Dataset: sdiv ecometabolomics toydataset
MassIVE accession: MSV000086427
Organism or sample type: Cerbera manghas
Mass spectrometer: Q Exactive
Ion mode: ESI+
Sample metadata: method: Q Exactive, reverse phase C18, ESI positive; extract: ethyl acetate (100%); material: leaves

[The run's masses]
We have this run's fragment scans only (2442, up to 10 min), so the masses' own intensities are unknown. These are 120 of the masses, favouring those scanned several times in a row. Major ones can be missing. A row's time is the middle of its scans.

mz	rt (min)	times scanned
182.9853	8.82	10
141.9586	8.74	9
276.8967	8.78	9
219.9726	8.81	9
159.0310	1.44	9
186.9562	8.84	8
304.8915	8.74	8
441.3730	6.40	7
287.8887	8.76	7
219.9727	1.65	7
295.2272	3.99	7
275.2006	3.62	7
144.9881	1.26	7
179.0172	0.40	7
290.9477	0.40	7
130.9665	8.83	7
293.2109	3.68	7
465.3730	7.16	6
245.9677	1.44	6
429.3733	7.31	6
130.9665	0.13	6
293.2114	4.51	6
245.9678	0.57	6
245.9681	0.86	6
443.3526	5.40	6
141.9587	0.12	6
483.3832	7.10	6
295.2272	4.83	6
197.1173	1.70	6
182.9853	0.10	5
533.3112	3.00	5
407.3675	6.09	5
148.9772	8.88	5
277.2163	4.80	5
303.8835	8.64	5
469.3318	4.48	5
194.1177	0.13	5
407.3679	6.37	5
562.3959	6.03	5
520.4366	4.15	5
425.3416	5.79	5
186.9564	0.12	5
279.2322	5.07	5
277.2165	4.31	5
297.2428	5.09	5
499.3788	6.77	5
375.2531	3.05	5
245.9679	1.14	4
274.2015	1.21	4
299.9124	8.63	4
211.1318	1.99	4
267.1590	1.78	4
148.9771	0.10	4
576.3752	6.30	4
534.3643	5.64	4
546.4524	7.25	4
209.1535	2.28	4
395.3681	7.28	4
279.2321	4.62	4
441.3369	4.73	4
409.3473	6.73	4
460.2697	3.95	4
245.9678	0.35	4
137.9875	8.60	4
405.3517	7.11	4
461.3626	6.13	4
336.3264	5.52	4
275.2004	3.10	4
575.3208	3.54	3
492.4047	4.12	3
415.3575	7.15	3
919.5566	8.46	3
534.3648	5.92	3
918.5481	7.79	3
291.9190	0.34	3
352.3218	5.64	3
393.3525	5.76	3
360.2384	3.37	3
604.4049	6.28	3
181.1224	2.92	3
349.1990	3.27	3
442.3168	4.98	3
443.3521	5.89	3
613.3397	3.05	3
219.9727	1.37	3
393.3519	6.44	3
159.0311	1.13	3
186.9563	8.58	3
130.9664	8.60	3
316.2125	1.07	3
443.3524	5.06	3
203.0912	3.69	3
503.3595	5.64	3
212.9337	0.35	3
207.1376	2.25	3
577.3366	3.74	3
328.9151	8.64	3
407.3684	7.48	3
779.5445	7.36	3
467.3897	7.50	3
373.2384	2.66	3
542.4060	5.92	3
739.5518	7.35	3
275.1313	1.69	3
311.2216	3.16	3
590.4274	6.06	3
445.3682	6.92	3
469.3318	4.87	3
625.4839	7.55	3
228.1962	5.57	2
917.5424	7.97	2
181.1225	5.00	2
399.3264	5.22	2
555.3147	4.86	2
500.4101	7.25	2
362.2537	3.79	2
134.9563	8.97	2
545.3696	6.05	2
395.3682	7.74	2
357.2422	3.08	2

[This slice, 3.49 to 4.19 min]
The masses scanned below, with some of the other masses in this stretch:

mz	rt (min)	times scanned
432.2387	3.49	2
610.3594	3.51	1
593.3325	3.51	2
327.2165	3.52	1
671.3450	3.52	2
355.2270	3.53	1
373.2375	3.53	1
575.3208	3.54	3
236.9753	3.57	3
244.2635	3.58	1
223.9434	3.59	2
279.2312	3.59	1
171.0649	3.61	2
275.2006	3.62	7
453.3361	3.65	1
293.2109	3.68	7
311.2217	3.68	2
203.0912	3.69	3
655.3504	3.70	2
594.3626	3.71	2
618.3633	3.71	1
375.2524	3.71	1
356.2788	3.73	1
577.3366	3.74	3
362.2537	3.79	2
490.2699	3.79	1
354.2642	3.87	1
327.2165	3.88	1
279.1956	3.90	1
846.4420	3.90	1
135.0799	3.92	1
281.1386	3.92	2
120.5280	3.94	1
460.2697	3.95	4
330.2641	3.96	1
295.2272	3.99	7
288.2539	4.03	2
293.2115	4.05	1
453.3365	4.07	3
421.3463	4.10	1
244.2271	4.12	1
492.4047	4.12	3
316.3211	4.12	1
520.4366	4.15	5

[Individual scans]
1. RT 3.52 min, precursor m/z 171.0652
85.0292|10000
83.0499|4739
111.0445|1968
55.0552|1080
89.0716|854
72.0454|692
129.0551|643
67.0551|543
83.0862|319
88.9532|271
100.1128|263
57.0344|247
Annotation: Ion formula C8H11O4+; adduct and structure open. Estimated probability 1.00.
Peak assignments:
m/z 55.0552 C4H7+
m/z 67.0551 C5H7+
m/z 83.0499 C5H7O+ (loss of C3H4O3)
m/z 85.0292 C4H5O2+ (loss of C4H6O2)
m/z 111.0445 C6H7O2+ (loss of C2H4O2)
m/z 129.0551 C6H9O3+ (loss of C2H2O)

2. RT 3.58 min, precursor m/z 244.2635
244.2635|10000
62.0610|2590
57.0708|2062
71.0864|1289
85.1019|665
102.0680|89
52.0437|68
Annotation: Likely formula C15H33NO ([M+H]+, ion C15H34NO+). Estimated probability 0.99.
Peak assignments:
m/z 57.0708 C4H9+
m/z 62.0610 C2H8NO+
m/z 71.0864 C5H11+
m/z 85.1019 C6H13+
m/z 244.2635 C15H34NO+ (precursor)
Chance of each structure for C15H33NO [M+H]+:
2-(tridecan-2-ylamino)ethanol, CCCCCCCCCCCC(C)NCCO, p=16%
other, p=84%

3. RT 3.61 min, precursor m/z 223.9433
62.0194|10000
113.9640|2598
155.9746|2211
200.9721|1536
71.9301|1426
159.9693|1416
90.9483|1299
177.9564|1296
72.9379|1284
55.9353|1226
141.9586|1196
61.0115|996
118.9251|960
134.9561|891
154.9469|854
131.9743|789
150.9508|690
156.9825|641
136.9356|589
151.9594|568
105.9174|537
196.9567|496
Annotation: Likely inorganic or metal-containing ion. Estimated probability 0.80.

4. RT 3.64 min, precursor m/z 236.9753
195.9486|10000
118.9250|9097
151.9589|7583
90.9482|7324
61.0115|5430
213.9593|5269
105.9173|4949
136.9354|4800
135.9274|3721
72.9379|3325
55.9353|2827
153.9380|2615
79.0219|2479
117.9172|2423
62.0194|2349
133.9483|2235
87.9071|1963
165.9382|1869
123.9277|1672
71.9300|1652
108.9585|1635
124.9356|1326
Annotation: Likely inorganic or metal-containing ion. Estimated probability 0.80.

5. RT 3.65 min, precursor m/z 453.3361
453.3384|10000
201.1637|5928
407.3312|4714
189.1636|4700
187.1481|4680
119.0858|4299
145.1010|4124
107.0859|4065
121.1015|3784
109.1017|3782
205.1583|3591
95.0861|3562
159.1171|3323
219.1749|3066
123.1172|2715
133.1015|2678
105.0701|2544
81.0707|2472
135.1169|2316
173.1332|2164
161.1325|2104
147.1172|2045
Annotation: Ion formula C30H45O3+; adduct and structure open. Estimated probability 1.00. Class: Prenol lipids.
Peak assignments:
m/z 81.0707 C6H9+
m/z 95.0861 C7H11+
m/z 105.0701 C8H9+
m/z 107.0859 C8H11+
m/z 109.1017 C8H13+
m/z 119.0858 C9H11+
m/z 123.1172 C9H15+
m/z 145.1010 C11H13+
m/z 159.1171 C12H15+
m/z 161.1325 C12H17+
m/z 173.1332 C13H17+
m/z 187.1481 C14H19+
m/z 189.1636 C14H21+
m/z 201.1637 C15H21+
m/z 205.1583 C14H21O+
m/z 219.1749 C15H23O+
m/z 407.3312 C29H43O+ (loss of CH2O2)
m/z 453.3384 C30H45O3+ (precursor)

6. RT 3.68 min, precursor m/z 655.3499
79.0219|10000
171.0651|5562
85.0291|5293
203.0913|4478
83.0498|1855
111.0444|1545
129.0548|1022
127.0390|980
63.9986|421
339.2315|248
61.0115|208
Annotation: Fragments with one fitting formula: 85.0291 C4H5O2+, 83.0498 C5H7O+. Ranked ion formulas (unconfirmed): C34H55O10S+ 0.16.

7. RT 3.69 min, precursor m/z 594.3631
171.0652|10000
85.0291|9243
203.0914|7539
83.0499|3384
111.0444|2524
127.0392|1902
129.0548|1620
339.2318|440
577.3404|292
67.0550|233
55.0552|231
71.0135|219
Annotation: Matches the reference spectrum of Cerberin. Formula C32H48O9, ion [M+NH4]+, structure COC1C(O)C(C)OC(OC2CCC3(C)C(CCC4C3CCC3(C)C(C5=CC(=O)OC5)CCC43O)C2)C1OC(C)=O. Stereochemistry is not determined. Belongs to Lipids and lipid-like molecules / Steroids and steroid derivatives.
Peak assignments:
m/z 55.0552 C4H7+
m/z 67.0550 C5H7+
m/z 71.0135 C3H3O2+
m/z 83.0499 C5H7O+
m/z 85.0291 C4H5O2+
m/z 111.0444 C6H7O2+
m/z 127.0392 C6H7O3+
m/z 129.0548 C6H9O3+
m/z 171.0652 C8H11O4+
m/z 203.0914 C9H15O5+
m/z 339.2318 C23H31O2+

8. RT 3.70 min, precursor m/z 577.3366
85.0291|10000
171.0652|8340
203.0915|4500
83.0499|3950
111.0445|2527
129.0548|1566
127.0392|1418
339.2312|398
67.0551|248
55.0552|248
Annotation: Comes out with scan 7, and the two masses fit one molecule, C32H48O9, as [M+NH4]+ there and [M+H]+ here. The ion is then C32H49O9+.
Peak assignments:
m/z 83.0499 C5H7O+
m/z 85.0291 C4H5O2+
m/z 111.0445 C6H7O2+
m/z 127.0392 C6H7O3+
m/z 129.0548 C6H9O3+
m/z 171.0652 C8H11O4+
m/z 203.0915 C9H15O5+
Chance of each structure for C32H48O9 [M+H]+:
Cerberin, COC1C(O)C(C)OC(OC2CCC3(C)C(CCC4C3CCC3(C)C(C5=CC(=O)OC5)CCC43O)C2)C1OC(C)=O, p=26%
COC1C(O)C(OC2CCC3(C)C(CCC4C3CCC3(C)C(C5=CC(=O)OC5)CCC43O)C2)OC(C)C1OC(C)=O, p=4%
other, p=70%

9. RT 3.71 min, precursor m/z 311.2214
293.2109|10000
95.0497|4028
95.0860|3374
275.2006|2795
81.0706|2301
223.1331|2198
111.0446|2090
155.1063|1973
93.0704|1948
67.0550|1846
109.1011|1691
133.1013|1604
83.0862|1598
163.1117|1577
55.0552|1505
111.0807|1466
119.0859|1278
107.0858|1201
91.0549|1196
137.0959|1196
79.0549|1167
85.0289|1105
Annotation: Ion formula C18H31O4+; adduct and structure open. Estimated probability 1.00.
Peak assignments:
m/z 55.0552 C4H7+
m/z 67.0550 C5H7+
m/z 79.0549 C6H7+
m/z 81.0706 C6H9+
m/z 83.0862 C6H11+
m/z 85.0289 C4H5O2+
m/z 91.0549 C7H7+
m/z 93.0704 C7H9+
m/z 95.0497 C6H7O+
m/z 95.0860 C7H11+
m/z 107.0858 C8H11+
m/z 109.1011 C8H13+
m/z 111.0446 C6H7O2+
m/z 111.0807 C7H11O+
m/z 119.0859 C9H11+
m/z 137.0959 C9H13O+
m/z 155.1063 C9H15O2+
m/z 163.1117 C11H15O+
m/z 223.1331 C13H19O3+ (loss of C5H12O)
m/z 275.2006 C18H27O2+ (loss of 2 H2O)
m/z 293.2109 C18H29O3+ (loss of H2O)

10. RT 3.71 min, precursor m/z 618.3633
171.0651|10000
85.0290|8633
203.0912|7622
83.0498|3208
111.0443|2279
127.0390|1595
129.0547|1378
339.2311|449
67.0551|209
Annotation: Ion formula C34H52NO9+; adduct and structure open. Another ion of the same compound would help confirm this. Estimated probability 0.91.
Peak assignments:
m/z 83.0498 C5H7O+
m/z 85.0290 C4H5O2+
m/z 111.0443 C6H7O2+
m/z 127.0390 C6H7O3+
m/z 129.0547 C6H9O3+
m/z 171.0651 C8H11O4+
m/z 203.0912 C9H15O5+
m/z 339.2311 C23H31O2+

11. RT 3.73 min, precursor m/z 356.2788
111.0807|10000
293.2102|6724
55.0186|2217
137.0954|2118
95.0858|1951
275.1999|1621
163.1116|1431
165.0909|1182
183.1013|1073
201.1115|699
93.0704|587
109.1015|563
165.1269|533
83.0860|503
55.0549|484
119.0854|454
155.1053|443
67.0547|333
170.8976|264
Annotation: Ion formula C20H38NO4+; adduct and structure open. Estimated probability 1.00.
Peak assignments:
m/z 55.0186 C3H3O+
m/z 55.0549 C4H7+
m/z 83.0860 C6H11+
m/z 93.0704 C7H9+
m/z 95.0858 C7H11+
m/z 109.1015 C8H13+
m/z 111.0807 C7H11O+
m/z 119.0854 C9H11+
m/z 163.1116 C11H15O+
m/z 165.0909 C10H13O2+
m/z 165.1269 C11H17O+
m/z 183.1013 C10H15O3+
m/z 201.1115 C10H17O4+
m/z 275.1999 C18H27O2+
m/z 293.2102 C18H29O3+

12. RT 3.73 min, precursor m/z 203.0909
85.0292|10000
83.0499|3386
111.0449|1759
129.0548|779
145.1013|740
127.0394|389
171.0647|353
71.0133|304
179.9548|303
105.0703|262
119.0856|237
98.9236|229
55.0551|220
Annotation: Ion formula C9H15O5+; adduct and structure open. Possibly formed in the source. Estimated probability 0.96.
Peak assignments:
m/z 83.0499 C5H7O+
m/z 85.0292 C4H5O2+
m/z 111.0449 C6H7O2+ (loss of C3H8O3)
m/z 129.0548 C6H9O3+ (loss of C3H6O2)

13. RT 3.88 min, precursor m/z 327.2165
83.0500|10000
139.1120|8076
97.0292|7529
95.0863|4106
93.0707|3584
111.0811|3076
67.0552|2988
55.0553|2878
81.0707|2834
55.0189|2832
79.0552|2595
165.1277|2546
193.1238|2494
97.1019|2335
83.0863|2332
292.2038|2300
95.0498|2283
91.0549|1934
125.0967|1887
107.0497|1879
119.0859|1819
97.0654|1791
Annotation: Ion formula probably C18H31O5+. Estimated probability 0.84.
Peak assignments:
m/z 55.0189 C3H3O+
m/z 55.0553 C4H7+
m/z 67.0552 C5H7+
m/z 79.0552 C6H7+
m/z 81.0707 C6H9+
m/z 83.0500 C5H7O+
m/z 83.0863 C6H11+
m/z 91.0549 C7H7+
m/z 93.0707 C7H9+
m/z 95.0498 C6H7O+
m/z 95.0863 C7H11+
m/z 97.0292 C5H5O2+
m/z 97.0654 C6H9O+
m/z 97.1019 C7H13+
m/z 107.0497 C7H7O+
m/z 111.0811 C7H11O+
m/z 119.0859 C9H11+
m/z 125.0967 C8H13O+
m/z 139.1120 C9H15O+
m/z 165.1277 C11H17O+
m/z 193.1238 C12H17O2+
m/z 292.2038 C18H28O3+•

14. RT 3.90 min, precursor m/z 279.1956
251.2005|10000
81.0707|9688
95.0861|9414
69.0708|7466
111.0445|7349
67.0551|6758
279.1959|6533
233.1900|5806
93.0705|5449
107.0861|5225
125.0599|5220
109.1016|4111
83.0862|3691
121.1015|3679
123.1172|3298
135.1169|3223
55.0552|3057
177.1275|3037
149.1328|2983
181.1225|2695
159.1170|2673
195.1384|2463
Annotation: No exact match. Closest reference: FA 17:2;O ([M+H-H2O]+ 265.2162), shifted by +13.9793 (+O -H2). Ion formula C17H27O3+. The scaffold is a hypothesis.
Peak assignments:
m/z 55.0552 C4H7+
m/z 67.0551 C5H7+
m/z 69.0708 C5H9+
m/z 81.0707 C6H9+
m/z 83.0862 C6H11+
m/z 93.0705 C7H9+
m/z 95.0861 C7H11+
m/z 107.0861 C8H11+
m/z 109.1016 C8H13+
m/z 111.0445 C6H7O2+
m/z 123.1172 C9H15+
m/z 149.1328 C11H17+
m/z 159.1170 C12H15+
m/z 177.1275 C12H17O+
m/z 195.1384 C12H19O2+ (loss of C5H8O)
m/z 279.1959 C17H27O3+ (precursor)

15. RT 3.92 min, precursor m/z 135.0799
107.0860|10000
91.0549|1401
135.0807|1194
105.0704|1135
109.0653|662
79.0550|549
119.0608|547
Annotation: Likely formula C9H10O ([M+H]+, ion C9H11O+). Estimated probability 0.88. Class: Benzene and substituted derivatives.
Peak assignments:
m/z 79.0550 C6H7+ (loss of C3H4O)
m/z 91.0549 C7H7+ (loss of C2H4O)
m/z 105.0704 C8H9+ (loss of CH2O)
m/z 107.0860 C8H11+ (loss of CO)
m/z 109.0653 C7H9O+ (loss of C2H2)
m/z 135.0807 C9H11O+ (precursor)
Chance of each structure for C9H10O [M+H]+:
3,4-Dimethylbenzaldehyde, Cc1ccc(C=O)cc1C, p=15%
2,4-Dimethylbenzaldehyde, Cc1ccc(C=O)c(C)c1, p=7%
3,5-Dimethylbenzaldehyde, Cc1cc(C)cc(C=O)c1, p=4%
other, p=74%

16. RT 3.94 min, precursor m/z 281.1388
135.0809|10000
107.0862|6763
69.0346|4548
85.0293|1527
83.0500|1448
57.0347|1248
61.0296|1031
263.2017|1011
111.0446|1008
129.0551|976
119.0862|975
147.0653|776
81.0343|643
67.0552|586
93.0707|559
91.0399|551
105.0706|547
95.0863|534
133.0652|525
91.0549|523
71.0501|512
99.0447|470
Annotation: Ion formula C15H21O5+; adduct and structure open. Estimated probability 1.00.
Peak assignments:
m/z 57.0347 C3H5O+
m/z 61.0296 C2H5O2+
m/z 67.0552 C5H7+
m/z 69.0346 C4H5O+
m/z 71.0501 C4H7O+
m/z 81.0343 C5H5O+
m/z 83.0500 C5H7O+
m/z 85.0293 C4H5O2+
m/z 91.0399 C3H7O3+
m/z 91.0549 C7H7+
m/z 93.0707 C7H9+
m/z 95.0863 C7H11+
m/z 99.0447 C5H7O2+
m/z 105.0706 C8H9+
m/z 107.0862 C8H11+
m/z 111.0446 C6H7O2+
m/z 119.0862 C9H11+
m/z 129.0551 C6H9O3+
m/z 133.0652 C9H9O+
m/z 135.0809 C9H11O+
m/z 147.0653 C6H11O4+
Chance of each structure for C15H22O6 [M+H-H2O]+:
Cc1ccc(C2OC(CO)C(O)C(C(O)CO)O2)cc1C, p=27%
Cc1ccc(C2OCC(O)C(C(O)C(O)CO)O2)cc1C, p=9%
Cc1ccc(C2OCC(O)C(C(O)C(O)CO)O2)c(C)c1, p=7%
other, p=57%

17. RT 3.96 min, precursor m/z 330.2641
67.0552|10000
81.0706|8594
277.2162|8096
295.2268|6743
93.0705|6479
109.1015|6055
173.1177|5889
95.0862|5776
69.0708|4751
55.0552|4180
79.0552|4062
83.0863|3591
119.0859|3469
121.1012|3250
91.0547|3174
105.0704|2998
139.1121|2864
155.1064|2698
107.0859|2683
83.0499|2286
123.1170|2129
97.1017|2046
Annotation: Likely formula C18H32O4 ([M+NH4]+, ion C18H36NO4+). Estimated probability 0.98.
Peak assignments:
m/z 55.0552 C4H7+
m/z 67.0552 C5H7+
m/z 69.0708 C5H9+
m/z 79.0552 C6H7+
m/z 81.0706 C6H9+
m/z 83.0499 C5H7O+
m/z 83.0863 C6H11+
m/z 91.0547 C7H7+
m/z 93.0705 C7H9+
m/z 95.0862 C7H11+
m/z 97.1017 C7H13+
m/z 105.0704 C8H9+
m/z 107.0859 C8H11+
m/z 109.1015 C8H13+
m/z 119.0859 C9H11+
m/z 123.1170 C9H15+
m/z 139.1121 C9H15O+
m/z 155.1064 C9H15O2+
m/z 173.1177 C9H17O3+
m/z 277.2162 C18H29O2+ (loss of 2 H2O + NH3)
m/z 295.2268 C18H31O3+ (loss of H2O + NH3)

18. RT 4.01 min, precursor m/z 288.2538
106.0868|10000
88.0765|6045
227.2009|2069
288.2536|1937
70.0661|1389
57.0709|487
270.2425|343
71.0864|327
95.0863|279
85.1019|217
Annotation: Level 2: Lauryl diethanolamide | C16H33NO3 | [M+H]+ | C(CCCCC)CCCCCC(=O)N(CCO)CCO The spectrum does not place double bonds or branches. Compound class: Lipids and lipid-like molecules > Fatty Acyls.
Peak assignments:
m/z 57.0709 C4H9+
m/z 70.0661 C4H8N+
m/z 71.0864 C5H11+
m/z 85.1019 C6H13+
m/z 88.0765 C4H10NO+
m/z 95.0863 C7H11+
m/z 106.0868 C4H12NO2+
m/z 227.2009 C14H27O2+ (loss of C2H7NO)
m/z 270.2425 C16H32NO2+ (loss of H2O)
m/z 288.2536 C16H34NO3+ (precursor)

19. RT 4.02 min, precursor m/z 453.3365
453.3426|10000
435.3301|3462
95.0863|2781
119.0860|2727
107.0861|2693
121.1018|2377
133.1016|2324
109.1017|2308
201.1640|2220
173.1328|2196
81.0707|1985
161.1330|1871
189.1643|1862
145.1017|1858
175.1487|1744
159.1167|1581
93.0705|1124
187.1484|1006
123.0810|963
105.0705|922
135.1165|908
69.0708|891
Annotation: Fragments with one fitting formula: 173.1328 C13H17+, 161.1330 C12H17+, 159.1167 C12H15+, 145.1017 C11H13+, 119.0860 C9H11+, 109.1017 C8H13+, 107.0861 C8H11+, 105.0705 C8H9+, 95.0863 C7H11+, 93.0705 C7H9+, 81.0707 C6H9+, 69.0708 C5H9+.

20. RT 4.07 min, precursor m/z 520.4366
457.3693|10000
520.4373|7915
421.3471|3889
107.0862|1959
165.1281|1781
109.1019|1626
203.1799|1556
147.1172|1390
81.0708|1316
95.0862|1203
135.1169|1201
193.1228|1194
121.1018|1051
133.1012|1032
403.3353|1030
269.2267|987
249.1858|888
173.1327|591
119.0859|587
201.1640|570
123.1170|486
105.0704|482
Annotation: Likely formula C32H54O4 ([M+NH4]+, ion C32H58NO4+). Estimated probability 0.75.
Peak assignments:
m/z 81.0708 C6H9+
m/z 95.0862 C7H11+
m/z 105.0704 C8H9+
m/z 107.0862 C8H11+
m/z 109.1019 C8H13+
m/z 119.0859 C9H11+
m/z 123.1170 C9H15+
m/z 165.1281 C11H17O+
m/z 173.1327 C13H17+
m/z 193.1228 C12H17O2+
m/z 201.1640 C15H21+
m/z 203.1799 C15H23+
m/z 249.1858 C16H25O2+
m/z 269.2267 C20H29+
m/z 403.3353 C30H43+
m/z 421.3471 C30H45O+
m/z 457.3693 C30H49O3+
m/z 520.4373 C32H58NO4+ (precursor)

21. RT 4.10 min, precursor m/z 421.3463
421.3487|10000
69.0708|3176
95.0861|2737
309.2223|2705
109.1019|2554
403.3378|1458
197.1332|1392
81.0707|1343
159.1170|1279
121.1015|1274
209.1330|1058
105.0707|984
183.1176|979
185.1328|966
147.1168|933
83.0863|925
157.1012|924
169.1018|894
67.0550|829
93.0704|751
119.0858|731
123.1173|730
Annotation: Ion formula C30H45O+; adduct and structure open. Estimated probability 0.99.
Peak assignments:
m/z 67.0550 C5H7+
m/z 69.0708 C5H9+
m/z 81.0707 C6H9+
m/z 83.0863 C6H11+
m/z 93.0704 C7H9+
m/z 95.0861 C7H11+
m/z 105.0707 C8H9+
m/z 109.1019 C8H13+
m/z 119.0858 C9H11+
m/z 123.1173 C9H15+
m/z 157.1012 C12H13+
m/z 159.1170 C12H15+
m/z 169.1018 C13H13+
m/z 183.1176 C14H15+
m/z 185.1328 C14H17+
m/z 197.1332 C15H17+
m/z 209.1330 C16H17+
m/z 309.2223 C22H29O+
m/z 403.3378 C30H43+ (loss of H2O)
m/z 421.3487 C30H45O+ (precursor)

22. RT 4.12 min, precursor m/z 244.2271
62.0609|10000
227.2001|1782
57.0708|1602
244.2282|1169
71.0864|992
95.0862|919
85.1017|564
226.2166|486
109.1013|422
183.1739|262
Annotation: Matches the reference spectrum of N-lauroylethanolamine. Formula C14H29NO2, ion [M+H]+, structure CCCCCCCCCCCC(=O)NCCO. In shorthand, NAE 12:0. The spectrum does not place double bonds or branches. Compound class: Organic nitrogen compounds / Organonitrogen compounds.
Peak assignments:
m/z 57.0708 C4H9+
m/z 62.0609 C2H8NO+
m/z 71.0864 C5H11+
m/z 95.0862 C7H11+
m/z 109.1013 C8H13+
m/z 183.1739 C12H23O+ (loss of C2H7NO)
m/z 226.2166 C14H28NO+ (loss of H2O)
m/z 227.2001 C14H27O2+ (loss of NH3)
m/z 244.2282 C14H30NO2+ (precursor)

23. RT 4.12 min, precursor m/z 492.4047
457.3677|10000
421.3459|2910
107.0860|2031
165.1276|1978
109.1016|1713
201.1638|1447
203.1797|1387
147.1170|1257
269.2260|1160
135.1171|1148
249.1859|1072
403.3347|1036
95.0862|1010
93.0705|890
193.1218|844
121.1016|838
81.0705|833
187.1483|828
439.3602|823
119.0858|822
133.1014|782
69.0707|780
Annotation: Likely formula C30H50O4 ([M+NH4]+, ion C30H54NO4+). Estimated probability 0.98.
Peak assignments:
m/z 69.0707 C5H9+
m/z 81.0705 C6H9+
m/z 93.0705 C7H9+
m/z 95.0862 C7H11+
m/z 107.0860 C8H11+
m/z 109.1016 C8H13+
m/z 119.0858 C9H11+
m/z 165.1276 C11H17O+
m/z 187.1483 C14H19+
m/z 193.1218 C12H17O2+
m/z 201.1638 C15H21+
m/z 203.1797 C15H23+
m/z 249.1859 C16H25O2+
m/z 269.2260 C20H29+
m/z 403.3347 C30H43+
m/z 421.3459 C30H45O+
m/z 439.3602 C30H47O2+ (loss of 2 H2O + NH3)
m/z 457.3677 C30H49O3+ (loss of H2O + NH3)

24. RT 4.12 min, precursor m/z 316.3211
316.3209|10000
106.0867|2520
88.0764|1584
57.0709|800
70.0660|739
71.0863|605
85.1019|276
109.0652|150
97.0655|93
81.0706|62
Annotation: Ion formula C19H42NO2+; adduct and structure open. Estimated probability 1.00.
Peak assignments:
m/z 57.0709 C4H9+
m/z 71.0863 C5H11+
m/z 85.1019 C6H13+
m/z 316.3209 C19H42NO2+ (precursor)

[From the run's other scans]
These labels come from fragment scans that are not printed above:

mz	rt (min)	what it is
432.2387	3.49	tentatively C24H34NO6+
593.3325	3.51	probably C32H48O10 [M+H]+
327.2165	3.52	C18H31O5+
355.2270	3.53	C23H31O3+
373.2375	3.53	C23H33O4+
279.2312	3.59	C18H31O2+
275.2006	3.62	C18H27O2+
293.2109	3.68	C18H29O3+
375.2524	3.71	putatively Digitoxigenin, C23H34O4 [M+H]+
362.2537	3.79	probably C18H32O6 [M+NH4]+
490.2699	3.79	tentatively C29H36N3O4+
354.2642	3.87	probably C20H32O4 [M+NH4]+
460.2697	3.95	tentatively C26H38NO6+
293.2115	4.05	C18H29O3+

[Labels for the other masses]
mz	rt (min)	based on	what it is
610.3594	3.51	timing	probably [M+NH4]+ of the molecule that gives 593.3325 (C32H48O10)
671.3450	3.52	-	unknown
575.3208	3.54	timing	probably [M+H-H2O]+ of the molecule that gives 593.3325 (C32H48O10)
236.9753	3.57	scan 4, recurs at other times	probably an inorganic or metal-containing ion (perhaps background, or a peak's tail)
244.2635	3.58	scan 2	probably C15H33NO [M+H]+
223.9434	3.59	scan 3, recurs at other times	probably an inorganic or metal-containing ion (perhaps background, or a peak's tail)
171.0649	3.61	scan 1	C8H11O4+
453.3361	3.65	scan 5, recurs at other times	C30H45O3+ (perhaps background, or a peak's tail)
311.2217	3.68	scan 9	C18H31O4+
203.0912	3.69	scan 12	C9H15O5+
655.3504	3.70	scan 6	unknown
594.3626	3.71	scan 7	putatively Cerberin or an isomer, C32H48O9 [M+NH4]+
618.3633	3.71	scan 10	probably C34H52NO9+
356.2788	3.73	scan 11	C20H38NO4+
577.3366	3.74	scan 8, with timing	probably [M+H]+ of the molecule that gives 594.3626 (putatively Cerberin or an isomer)
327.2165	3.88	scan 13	tentatively C18H31O5+
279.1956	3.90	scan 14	C17H27O3+
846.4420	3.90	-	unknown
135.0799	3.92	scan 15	probably C9H10O [M+H]+
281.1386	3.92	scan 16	C15H21O5+
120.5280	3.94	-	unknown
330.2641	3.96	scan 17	probably C18H32O4 [M+NH4]+
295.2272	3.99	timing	probably [M+H-H2O]+ of the molecule that gives 330.2641 (C18H32O4)
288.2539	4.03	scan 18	putatively Lauryl diethanolamide or an isomer, C16H33NO3 [M+H]+, usually a lab contaminant
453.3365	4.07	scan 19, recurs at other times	unknown (perhaps background, or a peak's tail)
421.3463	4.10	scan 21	C30H45O+
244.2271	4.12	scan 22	putatively N-lauroylethanolamine or an isomer, C14H29NO2 [M+H]+
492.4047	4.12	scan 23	probably C30H50O4 [M+NH4]+
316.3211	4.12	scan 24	C19H42NO2+
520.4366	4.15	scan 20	probably C32H54O4 [M+NH4]+

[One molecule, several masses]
- At 3.51 min, 3 masses probably come from one molecule, C32H48O10: 593.3325 [M+H]+, 610.3594 [M+NH4]+ and 575.3208 [M+H-H2O]+.
- At 3.71 min, 2 masses probably come from one molecule, putatively Cerberin or an isomer (C32H48O9): 594.3626 [M+NH4]+ and 577.3366 [M+H]+.
- At 3.96 min, 2 masses probably come from one molecule, C18H32O4: 330.2641 [M+NH4]+ and 295.2272 [M+H-H2O]+.